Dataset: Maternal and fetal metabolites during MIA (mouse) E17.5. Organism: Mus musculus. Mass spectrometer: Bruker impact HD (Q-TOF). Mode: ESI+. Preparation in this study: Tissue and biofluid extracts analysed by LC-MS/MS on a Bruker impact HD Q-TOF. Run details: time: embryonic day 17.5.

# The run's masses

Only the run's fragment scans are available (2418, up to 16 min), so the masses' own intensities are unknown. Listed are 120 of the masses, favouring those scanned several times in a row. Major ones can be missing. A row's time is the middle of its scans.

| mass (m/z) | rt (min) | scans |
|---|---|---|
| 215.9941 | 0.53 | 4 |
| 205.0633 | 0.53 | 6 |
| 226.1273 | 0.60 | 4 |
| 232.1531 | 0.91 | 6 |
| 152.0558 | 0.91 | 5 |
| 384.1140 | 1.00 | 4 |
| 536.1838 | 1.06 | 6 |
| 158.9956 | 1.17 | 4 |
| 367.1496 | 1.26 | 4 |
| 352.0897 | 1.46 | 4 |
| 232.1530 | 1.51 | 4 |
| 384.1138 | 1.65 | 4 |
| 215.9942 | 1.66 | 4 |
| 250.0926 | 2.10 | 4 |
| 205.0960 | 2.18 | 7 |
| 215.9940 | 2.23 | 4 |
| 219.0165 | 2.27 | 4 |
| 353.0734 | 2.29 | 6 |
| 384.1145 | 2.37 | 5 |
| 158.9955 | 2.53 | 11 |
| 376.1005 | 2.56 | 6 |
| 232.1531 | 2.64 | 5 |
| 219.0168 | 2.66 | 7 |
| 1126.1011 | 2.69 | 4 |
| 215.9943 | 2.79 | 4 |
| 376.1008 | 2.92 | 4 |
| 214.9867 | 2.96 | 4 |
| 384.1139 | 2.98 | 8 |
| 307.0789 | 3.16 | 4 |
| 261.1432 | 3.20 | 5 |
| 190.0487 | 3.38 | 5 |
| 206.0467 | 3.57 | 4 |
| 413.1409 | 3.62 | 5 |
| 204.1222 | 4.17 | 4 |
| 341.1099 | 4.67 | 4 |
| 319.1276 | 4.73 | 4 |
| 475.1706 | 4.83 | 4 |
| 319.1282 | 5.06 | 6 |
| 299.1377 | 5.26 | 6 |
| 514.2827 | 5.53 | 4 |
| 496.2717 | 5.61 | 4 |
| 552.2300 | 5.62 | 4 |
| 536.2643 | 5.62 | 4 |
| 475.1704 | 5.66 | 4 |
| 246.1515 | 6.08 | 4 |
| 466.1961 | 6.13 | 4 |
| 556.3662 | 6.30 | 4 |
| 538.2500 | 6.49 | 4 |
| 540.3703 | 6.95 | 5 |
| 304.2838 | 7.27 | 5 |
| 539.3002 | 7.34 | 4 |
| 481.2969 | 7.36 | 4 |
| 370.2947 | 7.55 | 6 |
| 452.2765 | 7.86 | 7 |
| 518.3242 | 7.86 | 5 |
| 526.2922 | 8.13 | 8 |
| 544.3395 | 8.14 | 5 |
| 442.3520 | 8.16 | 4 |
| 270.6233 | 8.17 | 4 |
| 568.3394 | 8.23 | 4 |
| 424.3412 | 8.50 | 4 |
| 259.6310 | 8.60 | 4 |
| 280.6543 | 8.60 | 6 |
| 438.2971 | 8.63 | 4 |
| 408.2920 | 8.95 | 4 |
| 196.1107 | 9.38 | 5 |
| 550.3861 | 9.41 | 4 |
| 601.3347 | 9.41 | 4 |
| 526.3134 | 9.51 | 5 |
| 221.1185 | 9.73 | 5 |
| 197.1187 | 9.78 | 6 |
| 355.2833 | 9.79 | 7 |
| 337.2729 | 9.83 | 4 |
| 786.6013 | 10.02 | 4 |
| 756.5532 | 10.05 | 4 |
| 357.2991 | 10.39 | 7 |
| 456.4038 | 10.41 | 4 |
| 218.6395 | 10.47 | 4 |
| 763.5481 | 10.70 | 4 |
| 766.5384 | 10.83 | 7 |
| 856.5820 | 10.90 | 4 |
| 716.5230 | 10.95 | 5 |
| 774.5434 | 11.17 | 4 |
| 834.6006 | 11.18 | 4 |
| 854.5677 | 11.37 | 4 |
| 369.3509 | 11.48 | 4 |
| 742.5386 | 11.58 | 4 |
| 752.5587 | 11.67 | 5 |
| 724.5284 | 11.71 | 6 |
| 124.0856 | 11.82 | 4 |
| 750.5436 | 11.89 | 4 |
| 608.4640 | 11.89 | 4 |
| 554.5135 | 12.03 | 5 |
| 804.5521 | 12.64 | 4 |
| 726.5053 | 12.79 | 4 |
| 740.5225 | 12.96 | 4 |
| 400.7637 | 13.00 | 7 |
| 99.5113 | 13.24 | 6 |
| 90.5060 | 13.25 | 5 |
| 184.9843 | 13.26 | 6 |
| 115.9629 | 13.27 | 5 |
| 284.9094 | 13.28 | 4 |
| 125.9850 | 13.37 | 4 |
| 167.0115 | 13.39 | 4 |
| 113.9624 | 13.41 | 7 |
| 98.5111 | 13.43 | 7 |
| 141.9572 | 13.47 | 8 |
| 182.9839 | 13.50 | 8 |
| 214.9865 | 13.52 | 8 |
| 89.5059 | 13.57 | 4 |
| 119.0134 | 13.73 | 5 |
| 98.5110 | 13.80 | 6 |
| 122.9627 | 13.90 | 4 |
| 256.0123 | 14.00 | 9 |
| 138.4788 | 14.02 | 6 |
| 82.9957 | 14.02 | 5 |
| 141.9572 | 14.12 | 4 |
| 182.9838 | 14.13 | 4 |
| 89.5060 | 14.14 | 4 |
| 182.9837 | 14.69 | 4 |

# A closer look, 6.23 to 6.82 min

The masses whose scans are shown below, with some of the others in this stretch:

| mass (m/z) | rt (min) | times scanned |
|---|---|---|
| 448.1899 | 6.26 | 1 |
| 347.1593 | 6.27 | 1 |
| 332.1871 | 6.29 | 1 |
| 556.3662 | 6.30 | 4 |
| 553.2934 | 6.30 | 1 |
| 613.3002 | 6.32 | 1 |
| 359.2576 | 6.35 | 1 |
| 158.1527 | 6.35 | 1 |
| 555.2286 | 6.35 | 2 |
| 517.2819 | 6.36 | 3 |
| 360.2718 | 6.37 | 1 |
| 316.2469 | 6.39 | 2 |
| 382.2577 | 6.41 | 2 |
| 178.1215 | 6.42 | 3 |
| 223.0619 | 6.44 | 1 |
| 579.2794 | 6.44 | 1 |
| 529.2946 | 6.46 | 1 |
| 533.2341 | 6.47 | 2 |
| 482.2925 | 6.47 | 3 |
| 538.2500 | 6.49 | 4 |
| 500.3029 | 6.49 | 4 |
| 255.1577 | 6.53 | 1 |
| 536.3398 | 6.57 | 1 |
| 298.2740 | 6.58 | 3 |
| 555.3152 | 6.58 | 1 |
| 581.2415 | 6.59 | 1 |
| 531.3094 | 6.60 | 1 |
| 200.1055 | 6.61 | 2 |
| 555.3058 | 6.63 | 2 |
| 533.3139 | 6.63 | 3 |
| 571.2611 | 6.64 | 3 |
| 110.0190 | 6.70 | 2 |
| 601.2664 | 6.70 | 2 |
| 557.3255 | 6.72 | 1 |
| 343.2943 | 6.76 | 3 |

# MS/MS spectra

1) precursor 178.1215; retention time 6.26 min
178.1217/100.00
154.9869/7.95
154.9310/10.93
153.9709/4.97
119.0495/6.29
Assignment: Ion formula probably C11H16NO+. A better scan would help confirm this.

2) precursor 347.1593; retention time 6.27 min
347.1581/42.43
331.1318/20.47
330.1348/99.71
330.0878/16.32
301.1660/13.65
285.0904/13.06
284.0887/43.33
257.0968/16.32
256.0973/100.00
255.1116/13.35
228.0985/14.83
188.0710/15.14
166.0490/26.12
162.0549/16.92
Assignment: Ion formula C18H23N2O5+; adduct and structure open.

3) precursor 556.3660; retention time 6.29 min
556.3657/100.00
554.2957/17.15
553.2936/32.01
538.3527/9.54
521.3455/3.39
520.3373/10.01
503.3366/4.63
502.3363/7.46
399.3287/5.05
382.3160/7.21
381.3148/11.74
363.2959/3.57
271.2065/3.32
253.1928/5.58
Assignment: Ion formula probably C30H54NO6S+.

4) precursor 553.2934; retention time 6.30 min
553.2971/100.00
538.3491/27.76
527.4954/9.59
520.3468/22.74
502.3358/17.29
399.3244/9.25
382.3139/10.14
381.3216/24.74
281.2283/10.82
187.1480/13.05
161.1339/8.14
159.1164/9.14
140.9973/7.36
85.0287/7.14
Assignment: Fragments with one fitting formula: 159.1164 C12H15+, 85.0287 C4H5O2+. No confident formula. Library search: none.

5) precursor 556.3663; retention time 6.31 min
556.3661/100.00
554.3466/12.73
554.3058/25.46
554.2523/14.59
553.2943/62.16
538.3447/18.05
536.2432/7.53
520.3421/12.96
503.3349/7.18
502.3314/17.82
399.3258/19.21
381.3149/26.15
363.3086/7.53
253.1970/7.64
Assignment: Ion formula probably C30H54NO6S+. A better scan would help confirm this.

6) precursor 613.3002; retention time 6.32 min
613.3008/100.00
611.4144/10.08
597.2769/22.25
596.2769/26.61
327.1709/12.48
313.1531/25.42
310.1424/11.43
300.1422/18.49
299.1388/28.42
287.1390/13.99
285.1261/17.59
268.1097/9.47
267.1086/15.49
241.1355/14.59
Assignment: Ion C35H41N4O6+, likely [M+H]+ of C35H40N4O6; structure open.
Peak formulas, by exact mass:
  268.1097: C20H14N+
  285.1261: C21H17O+
  287.1390: C16H19N2O3+
  299.1388: C17H19N2O3+
  300.1422: C14H22NO6+
  310.1424: C19H20NO3+
  313.1531: C18H21N2O3+
  597.2769: C35H39N3O6+•
  613.3008: precursor
Possible structures for C35H40N4O6 [M+H]+ (probability):
  C=CC1=C(C)C(=Cc2[nH]c(Cc3[nH]c(C=C4NC(=O)C(C)=C4C=C)c(C)c3CCC(=O)OC)c(CCC(=O)OC)c2C)NC1=O, p=0.29
  C=CC1=C(C)C(=C(C)c2[nH]c(C(C)c3[nH]c(C=C4NC(=O)C(C)=C4C=C)c(C)c3CCC(=O)O)c(CCC(=O)O)c2C)NC1=O, p=0.22
  C=CC1=C(CCC)C(C=c2[nH]c(=Cc3[nH]c(C=C4NC(=O)C(C)C4=CC)c(C)c3CCC(=O)O)c(CCC(=O)O)c2C)=NC1=O, p=0.04
  none of these, p=0.45

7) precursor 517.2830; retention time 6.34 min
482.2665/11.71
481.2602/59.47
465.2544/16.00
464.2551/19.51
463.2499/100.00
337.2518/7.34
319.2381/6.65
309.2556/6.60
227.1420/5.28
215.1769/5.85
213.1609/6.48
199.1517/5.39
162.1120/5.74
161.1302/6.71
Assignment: Ion C26H45O8S+, likely [M+H]+ of C26H44O8S; structure open. Class: Steroids and steroid derivatives.
Peak formulas, by exact mass:
  215.1769: C16H23+
  227.1420: C16H19O+
  309.2556: C23H33+
  319.2381: C24H31+
  337.2518: C24H33O+
  463.2499: C26H39O5S+ (loss of 3 H2O)
  481.2602: C26H41O6S+ (loss of 2 H2O)
Possible structures for C26H44O8S [M+H]+ (probability):
  CC(CCC(=O)OCCS(=O)(=O)O)C1CCC2C3C(O)CC4CC(O)CCC4(C)C3CC(O)C12C, p=0.60
  none of these, p=0.40

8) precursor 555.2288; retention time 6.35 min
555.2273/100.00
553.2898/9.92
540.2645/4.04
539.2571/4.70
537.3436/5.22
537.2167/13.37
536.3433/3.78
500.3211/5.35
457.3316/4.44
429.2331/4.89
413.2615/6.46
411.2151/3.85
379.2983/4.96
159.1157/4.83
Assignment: Precursor loses H2O to 537.2167. Fragments with one fitting formula: 159.1157 C12H15+. No confident formula. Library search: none.

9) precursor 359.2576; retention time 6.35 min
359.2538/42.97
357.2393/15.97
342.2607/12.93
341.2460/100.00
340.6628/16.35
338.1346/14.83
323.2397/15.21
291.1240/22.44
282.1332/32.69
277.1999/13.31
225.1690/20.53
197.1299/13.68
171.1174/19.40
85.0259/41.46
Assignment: Ion formula probably C23H35O3+. Some main peaks are unassigned, so the spectrum may be mixed.

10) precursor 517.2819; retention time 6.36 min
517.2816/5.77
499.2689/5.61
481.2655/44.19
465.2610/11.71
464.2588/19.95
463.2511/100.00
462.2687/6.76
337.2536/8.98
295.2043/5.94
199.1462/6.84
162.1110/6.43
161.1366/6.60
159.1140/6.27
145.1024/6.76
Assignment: Ion formula probably C26H45O8S+. A better scan would help confirm this.
Peak formulas, by exact mass:
  199.1462: C15H19+
  337.2536: C21H37OS+
  463.2511: C26H39O5S+ (loss of 3 H2O)
  464.2588: C26H40O5S+•
  499.2689: C26H43O7S+ (loss of H2O)
  517.2816: precursor
Possible structures for C26H44O8S [M+H]+ (probability):
  CC(CCC(=O)OCCS(=O)(=O)O)C1CCC2C3C(O)CC4CC(O)CCC4(C)C3CC(O)C12C, p=0.10
  none of these, p=0.90

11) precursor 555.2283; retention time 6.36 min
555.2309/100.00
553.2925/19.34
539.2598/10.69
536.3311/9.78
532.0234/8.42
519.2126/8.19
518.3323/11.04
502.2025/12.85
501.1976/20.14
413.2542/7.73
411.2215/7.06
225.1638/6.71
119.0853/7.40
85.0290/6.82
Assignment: Fragments with one fitting formula: 119.0853 C9H11+. No confident formula. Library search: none.

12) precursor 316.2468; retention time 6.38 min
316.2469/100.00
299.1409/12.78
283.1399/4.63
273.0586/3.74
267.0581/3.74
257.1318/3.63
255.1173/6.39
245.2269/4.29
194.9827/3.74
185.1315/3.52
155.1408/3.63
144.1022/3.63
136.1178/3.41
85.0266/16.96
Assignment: Ion formula probably C17H34NO4+. A better scan would help confirm this.

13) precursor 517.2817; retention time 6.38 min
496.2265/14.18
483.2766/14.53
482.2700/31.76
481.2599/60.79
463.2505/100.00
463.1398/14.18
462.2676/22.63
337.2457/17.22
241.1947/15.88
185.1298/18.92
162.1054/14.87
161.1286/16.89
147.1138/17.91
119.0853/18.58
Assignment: Ion formula probably C26H45O8S+.

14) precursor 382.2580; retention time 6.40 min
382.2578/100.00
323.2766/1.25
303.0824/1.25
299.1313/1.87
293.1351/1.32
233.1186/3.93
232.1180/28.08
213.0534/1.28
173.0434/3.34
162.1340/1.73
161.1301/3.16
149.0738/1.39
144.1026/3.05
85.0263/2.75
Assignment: Ion C21H36NO5+, likely [M+H]+ of C21H35NO5; structure open. A better scan would help confirm this.
Peak formulas, by exact mass:
  173.0434: C7H9O5+
  232.1180: C10H18NO5+
  382.2578: precursor

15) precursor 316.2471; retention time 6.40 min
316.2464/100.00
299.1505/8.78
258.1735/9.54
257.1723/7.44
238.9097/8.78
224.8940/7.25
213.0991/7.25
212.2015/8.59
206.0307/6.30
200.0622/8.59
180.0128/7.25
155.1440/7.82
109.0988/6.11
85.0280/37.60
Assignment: Ion formula probably C17H34NO4+.

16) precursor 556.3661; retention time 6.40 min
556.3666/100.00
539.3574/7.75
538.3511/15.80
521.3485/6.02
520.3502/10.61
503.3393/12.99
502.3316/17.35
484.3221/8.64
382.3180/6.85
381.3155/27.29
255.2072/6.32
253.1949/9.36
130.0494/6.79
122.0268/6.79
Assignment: Ion formula probably C30H54NO6S+.
Peak formulas, by exact mass:
  122.0268: C3H8NO2S+
  130.0494: C5H8NO3+
  253.1949: C19H25+
  381.3155: C24H45OS+
  484.3221: C30H46NO2S+
  502.3316: C30H48NO3S+ (loss of 3 H2O)
  521.3485: C30H51NO4S+•
  538.3511: C30H52NO5S+ (loss of H2O)
  556.3666: precursor

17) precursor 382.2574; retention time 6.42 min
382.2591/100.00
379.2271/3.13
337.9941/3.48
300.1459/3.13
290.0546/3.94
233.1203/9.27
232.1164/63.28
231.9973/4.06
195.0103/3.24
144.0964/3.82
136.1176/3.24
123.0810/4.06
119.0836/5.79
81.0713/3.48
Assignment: Ion formula probably C21H36NO5+. A better scan would help confirm this.
Peak formulas, by exact mass:
  232.1164: C10H18NO5+
  382.2591: precursor

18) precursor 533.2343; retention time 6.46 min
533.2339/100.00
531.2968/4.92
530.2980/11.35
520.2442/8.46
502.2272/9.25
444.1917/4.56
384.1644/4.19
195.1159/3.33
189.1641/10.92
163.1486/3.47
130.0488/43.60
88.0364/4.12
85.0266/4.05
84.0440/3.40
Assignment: Fragments with one fitting formula: 130.0488 C5H8NO3+, 84.0440 C4H6NO+. No confident formula. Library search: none.

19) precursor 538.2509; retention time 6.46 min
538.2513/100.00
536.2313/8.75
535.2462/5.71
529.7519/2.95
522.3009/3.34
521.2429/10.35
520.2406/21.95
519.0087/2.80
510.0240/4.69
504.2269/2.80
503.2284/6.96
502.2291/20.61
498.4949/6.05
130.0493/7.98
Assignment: Precursor loses H2O to 520.2406, 2 H2O to 502.2291. Fragments with one fitting formula: 130.0493 C5H8NO3+. No confident formula. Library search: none.

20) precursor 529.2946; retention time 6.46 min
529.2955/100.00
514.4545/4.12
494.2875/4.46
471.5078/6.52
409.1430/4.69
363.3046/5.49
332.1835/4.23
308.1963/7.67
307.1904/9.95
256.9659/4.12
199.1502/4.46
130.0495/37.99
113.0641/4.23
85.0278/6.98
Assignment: Fragments with one fitting formula: 130.0495 C5H8NO3+, 85.0278 C4H5O2+. No confident formula. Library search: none.

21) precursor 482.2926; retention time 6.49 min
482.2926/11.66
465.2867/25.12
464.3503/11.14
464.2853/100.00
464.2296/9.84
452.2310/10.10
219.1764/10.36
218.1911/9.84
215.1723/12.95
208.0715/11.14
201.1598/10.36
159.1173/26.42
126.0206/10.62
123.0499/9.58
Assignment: Ion formula probably C26H44NO5S+. This ion alone may not settle the call.

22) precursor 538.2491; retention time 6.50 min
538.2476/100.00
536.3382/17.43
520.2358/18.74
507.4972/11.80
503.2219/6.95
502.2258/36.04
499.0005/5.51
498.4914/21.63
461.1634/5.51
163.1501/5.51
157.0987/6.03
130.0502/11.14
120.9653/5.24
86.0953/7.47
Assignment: Precursor loses H2O to 520.2358, 2 H2O to 502.2258. Fragments with one fitting formula: 86.0953 C5H12N+. No confident formula. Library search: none.

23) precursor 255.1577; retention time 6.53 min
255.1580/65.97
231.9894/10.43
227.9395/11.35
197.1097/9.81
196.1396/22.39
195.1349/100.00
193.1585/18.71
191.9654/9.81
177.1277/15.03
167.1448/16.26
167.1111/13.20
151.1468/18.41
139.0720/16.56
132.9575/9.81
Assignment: Precursor loses C2H4O2 to 195.1349. Fragments with one fitting formula: 151.1468 C11H19+. No confident formula. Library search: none.

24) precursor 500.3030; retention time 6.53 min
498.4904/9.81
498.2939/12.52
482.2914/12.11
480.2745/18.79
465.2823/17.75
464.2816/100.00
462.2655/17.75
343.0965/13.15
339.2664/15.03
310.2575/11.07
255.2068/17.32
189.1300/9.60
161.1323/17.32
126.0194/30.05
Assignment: Tentatively Taurodeoxycholic acid, CC(CCC(=O)NCCS(=O)(=O)O)C1CCC2C3CCC4CC(O)CCC4(C)C3CC(O)C12C or a related isomer (C26H45NO6S, [M+H]+). Class: Steroids and steroid derivatives.
Peak formulas, by exact mass:
  161.1323: C12H17+
  189.1300: C10H21OS+
  339.2664: C24H35O+
  464.2816: C26H42NO4S+ (loss of 2 H2O)
  482.2914: C26H44NO5S+ (loss of H2O)
Possible structures for C26H45NO6S [M+H]+ (probability):
  Taurodeoxycholic acid, CC(CCC(=O)NCCS(=O)(=O)O)C1CCC2C3CCC4CC(O)CCC4(C)C3CC(O)C12C, p=0.10
  Taurochenodeoxycholic acid, CC(CCC(=O)NCCS(=O)(=O)O)C1CCC2C3C(O)CC4CC(O)CCC4(C)C3CCC12C, p=0.06
  CC(CCC(=O)NCCS(=O)(=O)O)C1CCC2C1C(C)CC1C2C(O)CC2CC(O)CCC21C, p=0.04
  none of these, p=0.80

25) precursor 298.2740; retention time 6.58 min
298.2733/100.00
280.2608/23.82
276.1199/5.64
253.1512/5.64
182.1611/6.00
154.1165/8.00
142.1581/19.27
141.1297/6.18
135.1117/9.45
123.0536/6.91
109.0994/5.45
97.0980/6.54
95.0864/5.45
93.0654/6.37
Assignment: Ion formula C18H36NO2+; adduct and structure open.

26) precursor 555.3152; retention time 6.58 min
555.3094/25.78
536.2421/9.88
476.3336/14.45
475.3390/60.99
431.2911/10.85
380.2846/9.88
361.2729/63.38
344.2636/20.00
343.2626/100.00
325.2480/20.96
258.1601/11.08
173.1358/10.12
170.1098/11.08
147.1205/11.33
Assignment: Ion formula probably C29H47O10+.
Peak formulas, by exact mass:
  258.1601: C17H22O2+•
  343.2626: C23H35O2+
  361.2729: C23H37O3+
  555.3094: precursor

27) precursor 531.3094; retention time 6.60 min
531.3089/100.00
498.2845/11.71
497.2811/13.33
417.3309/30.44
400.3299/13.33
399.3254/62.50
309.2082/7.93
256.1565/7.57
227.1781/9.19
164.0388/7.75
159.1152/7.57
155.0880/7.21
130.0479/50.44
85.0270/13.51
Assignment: Fragments with one fitting formula: 159.1152 C12H15+, 85.0270 C4H5O2+. No confident formula. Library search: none.

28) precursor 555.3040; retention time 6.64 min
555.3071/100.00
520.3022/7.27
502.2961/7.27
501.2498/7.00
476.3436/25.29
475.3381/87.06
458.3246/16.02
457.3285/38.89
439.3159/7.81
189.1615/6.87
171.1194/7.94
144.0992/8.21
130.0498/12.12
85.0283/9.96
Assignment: Precursor loses HPO3 to 475.3381. Fragments with one fitting formula: 130.0498 C5H8NO3+, 85.0283 C4H5O2+. No confident formula. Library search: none.

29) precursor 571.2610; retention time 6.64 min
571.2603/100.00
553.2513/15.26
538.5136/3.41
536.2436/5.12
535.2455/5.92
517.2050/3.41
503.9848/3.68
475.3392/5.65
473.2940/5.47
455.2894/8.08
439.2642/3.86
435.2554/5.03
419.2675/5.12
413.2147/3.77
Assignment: Ranked ion formulas (unconfirmed): C33H37FN4O2P+, score 0.15. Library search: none.

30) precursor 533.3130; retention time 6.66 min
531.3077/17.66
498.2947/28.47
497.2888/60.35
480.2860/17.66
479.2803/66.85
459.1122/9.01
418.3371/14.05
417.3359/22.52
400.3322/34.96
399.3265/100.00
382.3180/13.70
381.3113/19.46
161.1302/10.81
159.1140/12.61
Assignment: Tentatively 5b-Cyprinol sulfate, CC(CCCC(CO)COS(=O)(=O)O)C1CCC2C3C(O)CC4CC(O)CCC4(C)C3CC(O)C12C or a related isomer (C27H48O8S, [M+H]+).
Peak formulas, by exact mass:
  399.3265: C24H47O2S+
  417.3359: C24H49O3S+
  479.2803: C27H43O5S+ (loss of 3 H2O)
  497.2888: C27H45O6S+ (loss of 2 H2O)

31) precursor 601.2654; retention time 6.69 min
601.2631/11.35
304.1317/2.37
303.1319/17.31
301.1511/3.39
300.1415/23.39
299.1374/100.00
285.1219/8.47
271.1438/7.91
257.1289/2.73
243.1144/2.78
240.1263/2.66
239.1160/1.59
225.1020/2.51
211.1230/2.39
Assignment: Ion formula C33H37N4O7+; adduct and structure open. Class: Tetrapyrroles and derivatives.
Peak formulas, by exact mass:
  271.1438: C16H19N2O2+
  285.1219: C16H17N2O3+
  299.1374: C17H19N2O3+
  303.1319: C16H19N2O4+
  601.2631: precursor

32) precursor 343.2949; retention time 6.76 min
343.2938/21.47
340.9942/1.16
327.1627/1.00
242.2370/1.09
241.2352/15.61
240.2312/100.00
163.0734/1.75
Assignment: Ion formula C19H39N2O3+; adduct and structure open.
Peak formulas, by exact mass:
  240.2312: C15H30NO+
  343.2938: precursor

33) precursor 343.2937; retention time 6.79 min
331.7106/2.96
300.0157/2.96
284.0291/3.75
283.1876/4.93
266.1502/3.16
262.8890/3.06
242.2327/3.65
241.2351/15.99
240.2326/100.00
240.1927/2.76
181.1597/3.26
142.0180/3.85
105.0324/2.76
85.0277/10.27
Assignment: Ion formula C19H39N2O3+; adduct and structure open. A better scan would help confirm this.

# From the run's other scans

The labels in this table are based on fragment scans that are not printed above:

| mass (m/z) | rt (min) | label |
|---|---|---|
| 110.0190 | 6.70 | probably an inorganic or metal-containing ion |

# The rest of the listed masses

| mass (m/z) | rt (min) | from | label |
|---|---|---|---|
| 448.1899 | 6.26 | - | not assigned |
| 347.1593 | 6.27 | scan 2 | probably C18H23N2O5+ |
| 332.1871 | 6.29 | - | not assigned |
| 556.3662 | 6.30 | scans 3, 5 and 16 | tentatively C30H54NO6S+ |
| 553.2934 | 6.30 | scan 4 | not assigned |
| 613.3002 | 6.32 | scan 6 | probably C35H40N4O6 [M+H]+ |
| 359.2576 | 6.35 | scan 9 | tentatively C23H35O3+ (the spectrum may be mixed) |
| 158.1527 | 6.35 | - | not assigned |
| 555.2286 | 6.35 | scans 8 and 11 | not assigned |
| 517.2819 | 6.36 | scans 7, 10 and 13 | probably C26H44O8S [M+H]+ |
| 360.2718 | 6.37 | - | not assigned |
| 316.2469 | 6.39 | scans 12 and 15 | tentatively C17H34NO4+ |
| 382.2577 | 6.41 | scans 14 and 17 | probably C21H35NO5 [M+H]+ |
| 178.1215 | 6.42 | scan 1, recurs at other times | tentatively C11H16NO+ (perhaps background, or a peak's tail) |
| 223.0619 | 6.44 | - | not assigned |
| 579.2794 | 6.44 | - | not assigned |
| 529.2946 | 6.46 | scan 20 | not assigned |
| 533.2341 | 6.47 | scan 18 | not assigned |
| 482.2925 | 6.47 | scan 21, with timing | probably [M+H-H2O]+ of the molecule that gives 500.3029 (tentatively Taurodeoxycholic acid or an isomer) |
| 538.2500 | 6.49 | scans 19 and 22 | not assigned |
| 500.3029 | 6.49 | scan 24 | tentatively Taurodeoxycholic acid or an isomer, C26H45NO6S [M+H]+ |
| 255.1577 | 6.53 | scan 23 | not assigned |
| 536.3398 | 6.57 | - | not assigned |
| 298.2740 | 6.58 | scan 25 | probably C18H36NO2+ |
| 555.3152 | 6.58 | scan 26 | tentatively C29H47O10+ |
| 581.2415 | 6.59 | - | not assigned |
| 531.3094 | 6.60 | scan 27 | not assigned |
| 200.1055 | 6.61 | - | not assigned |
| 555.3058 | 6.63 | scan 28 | not assigned |
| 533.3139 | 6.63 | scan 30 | tentatively 5b-Cyprinol sulfate or an isomer, C27H48O8S [M+H]+ |
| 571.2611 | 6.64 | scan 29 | not assigned |
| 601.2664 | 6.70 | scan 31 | C33H37N4O7+ |
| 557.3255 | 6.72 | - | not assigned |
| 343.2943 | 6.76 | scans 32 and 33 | C19H39N2O3+ |

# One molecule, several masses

- At 6.49 min, 2 masses probably come from one molecule, tentatively Taurodeoxycholic acid or an isomer (C26H45NO6S): 500.3029 [M+H]+ and 482.2925 [M+H-H2O]+.